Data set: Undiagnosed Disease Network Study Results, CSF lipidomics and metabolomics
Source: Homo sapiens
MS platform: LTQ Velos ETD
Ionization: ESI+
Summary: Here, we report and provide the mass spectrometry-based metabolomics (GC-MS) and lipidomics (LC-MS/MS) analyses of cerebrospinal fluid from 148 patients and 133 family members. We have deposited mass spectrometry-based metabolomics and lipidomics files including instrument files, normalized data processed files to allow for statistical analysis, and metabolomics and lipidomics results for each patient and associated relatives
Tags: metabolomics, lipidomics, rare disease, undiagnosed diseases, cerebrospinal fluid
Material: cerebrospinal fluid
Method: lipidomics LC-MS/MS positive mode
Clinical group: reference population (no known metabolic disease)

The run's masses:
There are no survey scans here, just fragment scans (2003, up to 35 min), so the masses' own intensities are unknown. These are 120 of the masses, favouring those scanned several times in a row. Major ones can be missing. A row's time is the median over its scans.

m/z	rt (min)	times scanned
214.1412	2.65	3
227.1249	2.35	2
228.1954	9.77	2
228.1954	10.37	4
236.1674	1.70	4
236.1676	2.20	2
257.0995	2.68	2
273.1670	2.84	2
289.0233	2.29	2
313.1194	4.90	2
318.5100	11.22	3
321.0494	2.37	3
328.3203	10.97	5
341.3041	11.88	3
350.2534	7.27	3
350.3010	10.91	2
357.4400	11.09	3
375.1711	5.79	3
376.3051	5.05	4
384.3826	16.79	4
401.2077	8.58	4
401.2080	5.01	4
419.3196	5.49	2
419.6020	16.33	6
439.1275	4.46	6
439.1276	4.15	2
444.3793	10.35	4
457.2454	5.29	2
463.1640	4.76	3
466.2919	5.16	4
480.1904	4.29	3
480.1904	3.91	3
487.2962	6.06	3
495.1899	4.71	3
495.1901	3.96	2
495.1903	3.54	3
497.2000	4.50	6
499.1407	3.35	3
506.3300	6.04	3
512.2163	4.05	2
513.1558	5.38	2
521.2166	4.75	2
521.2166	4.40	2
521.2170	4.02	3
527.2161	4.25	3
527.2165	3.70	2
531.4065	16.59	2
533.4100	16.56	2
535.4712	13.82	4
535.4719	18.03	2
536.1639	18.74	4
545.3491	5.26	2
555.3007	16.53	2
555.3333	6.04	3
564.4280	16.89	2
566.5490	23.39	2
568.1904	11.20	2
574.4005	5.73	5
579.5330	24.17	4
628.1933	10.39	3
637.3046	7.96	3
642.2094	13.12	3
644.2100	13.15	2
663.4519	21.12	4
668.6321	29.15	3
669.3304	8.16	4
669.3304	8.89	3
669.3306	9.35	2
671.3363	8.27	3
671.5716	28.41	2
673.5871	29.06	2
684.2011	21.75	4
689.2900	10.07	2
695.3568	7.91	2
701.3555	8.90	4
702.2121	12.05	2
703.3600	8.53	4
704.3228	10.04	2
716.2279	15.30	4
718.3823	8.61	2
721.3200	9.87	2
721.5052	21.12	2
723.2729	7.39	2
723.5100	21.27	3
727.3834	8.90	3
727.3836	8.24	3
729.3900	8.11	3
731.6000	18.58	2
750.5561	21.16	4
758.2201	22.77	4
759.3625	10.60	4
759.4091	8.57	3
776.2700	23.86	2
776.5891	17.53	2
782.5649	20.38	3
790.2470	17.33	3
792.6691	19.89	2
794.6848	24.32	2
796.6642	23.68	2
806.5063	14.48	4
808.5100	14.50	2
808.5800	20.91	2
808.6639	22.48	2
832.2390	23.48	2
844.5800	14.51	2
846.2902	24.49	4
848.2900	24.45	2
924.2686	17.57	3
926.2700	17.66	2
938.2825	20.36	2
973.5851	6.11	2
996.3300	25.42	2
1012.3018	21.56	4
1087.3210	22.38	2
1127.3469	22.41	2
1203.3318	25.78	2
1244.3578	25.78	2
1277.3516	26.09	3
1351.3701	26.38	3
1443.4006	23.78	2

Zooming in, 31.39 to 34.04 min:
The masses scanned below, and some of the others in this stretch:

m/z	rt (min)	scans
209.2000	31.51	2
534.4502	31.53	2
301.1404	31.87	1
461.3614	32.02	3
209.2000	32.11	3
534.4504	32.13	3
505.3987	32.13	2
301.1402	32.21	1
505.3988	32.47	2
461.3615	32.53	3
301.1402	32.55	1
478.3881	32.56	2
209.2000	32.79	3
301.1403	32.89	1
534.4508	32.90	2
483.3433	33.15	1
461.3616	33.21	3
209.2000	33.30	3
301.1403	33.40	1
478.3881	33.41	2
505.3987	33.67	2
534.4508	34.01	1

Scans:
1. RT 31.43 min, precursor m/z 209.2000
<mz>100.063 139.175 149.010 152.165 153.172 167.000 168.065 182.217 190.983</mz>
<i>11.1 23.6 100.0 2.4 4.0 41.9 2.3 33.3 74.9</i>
Tentative composition C13H25N2+. This scan alone may not settle the call. Some main peaks are unassigned, so the spectrum may be mixed.

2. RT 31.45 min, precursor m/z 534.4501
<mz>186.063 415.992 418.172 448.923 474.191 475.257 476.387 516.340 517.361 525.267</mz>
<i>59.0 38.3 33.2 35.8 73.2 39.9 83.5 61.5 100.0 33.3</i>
Tentative composition C33H60NO4+. This scan alone may not settle the call. Some main peaks are unassigned, so the spectrum may be mixed.

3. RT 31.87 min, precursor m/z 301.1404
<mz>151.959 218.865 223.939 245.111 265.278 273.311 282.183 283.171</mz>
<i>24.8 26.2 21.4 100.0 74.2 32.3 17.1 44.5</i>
Composition C16H22NaO4+; not identified further. This scan alone may not settle the call.

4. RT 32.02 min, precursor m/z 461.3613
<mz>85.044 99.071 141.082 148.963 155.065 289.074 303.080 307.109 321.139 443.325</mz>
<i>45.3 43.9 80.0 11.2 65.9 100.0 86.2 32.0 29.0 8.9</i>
Tentative composition C29H49O4+. Another ion of the same compound would help confirm this. Some main peaks are unassigned, so the spectrum may be mixed.

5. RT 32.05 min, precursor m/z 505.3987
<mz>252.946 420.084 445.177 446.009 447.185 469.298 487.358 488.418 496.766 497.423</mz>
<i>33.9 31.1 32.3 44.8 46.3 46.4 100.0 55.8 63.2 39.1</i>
Tentative composition C30H53N2O4+. This scan alone may not settle the call. Some main peaks are unassigned, so the spectrum may be mixed.

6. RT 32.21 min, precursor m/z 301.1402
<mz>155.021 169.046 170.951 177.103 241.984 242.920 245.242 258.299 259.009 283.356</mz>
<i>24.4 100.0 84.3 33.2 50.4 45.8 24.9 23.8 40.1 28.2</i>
Tentative composition C16H22NaO4+.

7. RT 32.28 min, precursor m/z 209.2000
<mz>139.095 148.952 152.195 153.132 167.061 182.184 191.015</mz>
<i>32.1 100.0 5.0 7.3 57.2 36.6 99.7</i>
Tentative composition C13H25N2+. This scan alone may not settle the call. Some main peaks are unassigned, so the spectrum may be mixed.

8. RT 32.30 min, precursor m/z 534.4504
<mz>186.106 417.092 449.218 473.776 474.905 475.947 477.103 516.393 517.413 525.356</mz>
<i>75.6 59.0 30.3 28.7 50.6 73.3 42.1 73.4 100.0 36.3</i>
Tentative composition C33H60NO4+.

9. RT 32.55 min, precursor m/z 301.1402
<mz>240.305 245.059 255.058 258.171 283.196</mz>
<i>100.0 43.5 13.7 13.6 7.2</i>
Tentative composition C16H22NaO4+.

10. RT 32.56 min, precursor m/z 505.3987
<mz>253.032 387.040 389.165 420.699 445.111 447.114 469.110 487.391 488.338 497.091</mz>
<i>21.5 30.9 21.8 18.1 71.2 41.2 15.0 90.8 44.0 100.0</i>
Tentative composition C30H53N2O4+. Some main peaks are unassigned, so the spectrum may be mixed.

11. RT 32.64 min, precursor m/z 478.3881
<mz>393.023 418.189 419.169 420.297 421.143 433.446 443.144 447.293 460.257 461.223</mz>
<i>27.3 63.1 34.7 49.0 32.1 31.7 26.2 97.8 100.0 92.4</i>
Tentative composition C29H52NO4+. Some main peaks are unassigned, so the spectrum may be mixed.

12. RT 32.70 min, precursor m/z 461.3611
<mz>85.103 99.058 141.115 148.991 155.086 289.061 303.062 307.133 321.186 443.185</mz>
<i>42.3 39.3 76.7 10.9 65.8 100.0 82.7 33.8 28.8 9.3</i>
Tentative composition C29H49O4+. Another ion of the same compound would help confirm this. Some main peaks are unassigned, so the spectrum may be mixed.

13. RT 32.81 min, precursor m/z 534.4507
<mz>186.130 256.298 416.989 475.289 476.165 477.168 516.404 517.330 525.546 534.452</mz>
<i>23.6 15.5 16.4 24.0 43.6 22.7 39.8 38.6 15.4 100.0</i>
Tentative composition C33H60NO4+. This scan alone may not settle the call. Some main peaks are unassigned, so the spectrum may be mixed.

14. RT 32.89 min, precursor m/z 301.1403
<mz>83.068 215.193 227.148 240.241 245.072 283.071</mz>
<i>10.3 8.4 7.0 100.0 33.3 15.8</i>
Tentative composition C16H22NaO4+. This scan alone may not settle the call.

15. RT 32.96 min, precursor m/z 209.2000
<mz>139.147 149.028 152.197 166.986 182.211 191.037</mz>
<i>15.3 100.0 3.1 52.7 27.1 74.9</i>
Tentative composition C13H25N2+. This scan alone may not settle the call. Some main peaks are unassigned, so the spectrum may be mixed.

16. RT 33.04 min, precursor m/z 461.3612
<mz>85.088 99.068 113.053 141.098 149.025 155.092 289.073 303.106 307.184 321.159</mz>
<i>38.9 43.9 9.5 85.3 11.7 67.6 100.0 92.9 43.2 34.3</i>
Tentative composition C29H49O4+. Another ion of the same compound would help confirm this. Some main peaks are unassigned, so the spectrum may be mixed.

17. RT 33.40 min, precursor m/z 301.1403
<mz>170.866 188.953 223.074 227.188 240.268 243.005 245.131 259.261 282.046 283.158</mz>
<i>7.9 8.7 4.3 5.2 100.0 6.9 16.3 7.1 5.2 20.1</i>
Composition C16H22NaO4+; not identified further. Another ion of the same compound would help confirm this.

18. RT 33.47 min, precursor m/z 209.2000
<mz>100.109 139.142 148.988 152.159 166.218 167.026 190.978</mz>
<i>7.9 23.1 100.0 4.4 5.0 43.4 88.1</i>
Reads as siloxane background ion. This scan alone may not settle the call.

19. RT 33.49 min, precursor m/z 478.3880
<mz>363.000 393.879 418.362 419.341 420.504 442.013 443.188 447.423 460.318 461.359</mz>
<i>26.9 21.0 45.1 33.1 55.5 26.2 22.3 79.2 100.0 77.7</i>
Tentative composition C29H52NO4+. Some main peaks are unassigned, so the spectrum may be mixed.

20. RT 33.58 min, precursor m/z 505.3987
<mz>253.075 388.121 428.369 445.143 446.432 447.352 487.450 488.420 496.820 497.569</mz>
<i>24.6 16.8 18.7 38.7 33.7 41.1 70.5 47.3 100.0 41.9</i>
Tentative composition C30H53N2O4+. This scan alone may not settle the call. Some main peaks are unassigned, so the spectrum may be mixed.

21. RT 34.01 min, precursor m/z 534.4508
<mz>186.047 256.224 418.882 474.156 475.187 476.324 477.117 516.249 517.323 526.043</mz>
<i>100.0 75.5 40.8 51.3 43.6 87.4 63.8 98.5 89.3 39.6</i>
Tentative composition C33H60NO4+. Some main peaks are unassigned, so the spectrum may be mixed.

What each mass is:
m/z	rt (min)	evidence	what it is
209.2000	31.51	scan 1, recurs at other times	tentatively C13H25N2+ (the spectrum may be mixed) (perhaps background, or a peak's tail)
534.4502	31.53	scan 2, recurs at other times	tentatively C33H60NO4+ (the spectrum may be mixed) (perhaps background, or a peak's tail)
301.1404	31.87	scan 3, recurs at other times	probably C16H22NaO4+ (perhaps background, or a peak's tail)
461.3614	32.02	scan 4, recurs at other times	tentatively C29H49O4+ (the spectrum may be mixed) (perhaps background, or a peak's tail)
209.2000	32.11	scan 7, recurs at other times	tentatively C13H25N2+ (the spectrum may be mixed) (perhaps background, or a peak's tail)
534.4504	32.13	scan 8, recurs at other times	tentatively C33H60NO4+ (perhaps background, or a peak's tail)
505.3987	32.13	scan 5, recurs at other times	tentatively C30H53N2O4+ (the spectrum may be mixed) (perhaps background, or a peak's tail)
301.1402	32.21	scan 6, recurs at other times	tentatively C16H22NaO4+ (perhaps background, or a peak's tail)
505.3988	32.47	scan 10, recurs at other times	tentatively C30H53N2O4+ (the spectrum may be mixed) (perhaps background, or a peak's tail)
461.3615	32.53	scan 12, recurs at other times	tentatively C29H49O4+ (the spectrum may be mixed) (perhaps background, or a peak's tail)
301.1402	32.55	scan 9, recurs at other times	tentatively C16H22NaO4+ (perhaps background, or a peak's tail)
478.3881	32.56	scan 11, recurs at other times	tentatively C29H52NO4+ (the spectrum may be mixed) (perhaps background, or a peak's tail)
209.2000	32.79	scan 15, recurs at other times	tentatively C13H25N2+ (the spectrum may be mixed) (perhaps background, or a peak's tail)
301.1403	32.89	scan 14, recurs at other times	tentatively C16H22NaO4+ (perhaps background, or a peak's tail)
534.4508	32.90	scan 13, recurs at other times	tentatively C33H60NO4+ (the spectrum may be mixed) (perhaps background, or a peak's tail)
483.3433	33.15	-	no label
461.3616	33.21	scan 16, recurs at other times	tentatively C29H49O4+ (the spectrum may be mixed) (perhaps background, or a peak's tail)
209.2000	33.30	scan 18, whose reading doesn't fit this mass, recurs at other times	no label (perhaps background, or a peak's tail)
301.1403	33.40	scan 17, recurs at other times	probably C16H22NaO4+ (perhaps background, or a peak's tail)
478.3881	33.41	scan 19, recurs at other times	tentatively C29H52NO4+ (the spectrum may be mixed) (perhaps background, or a peak's tail)
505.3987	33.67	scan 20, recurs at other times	tentatively C30H53N2O4+ (the spectrum may be mixed) (perhaps background, or a peak's tail)
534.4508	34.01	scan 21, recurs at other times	tentatively C33H60NO4+ (the spectrum may be mixed) (perhaps background, or a peak's tail)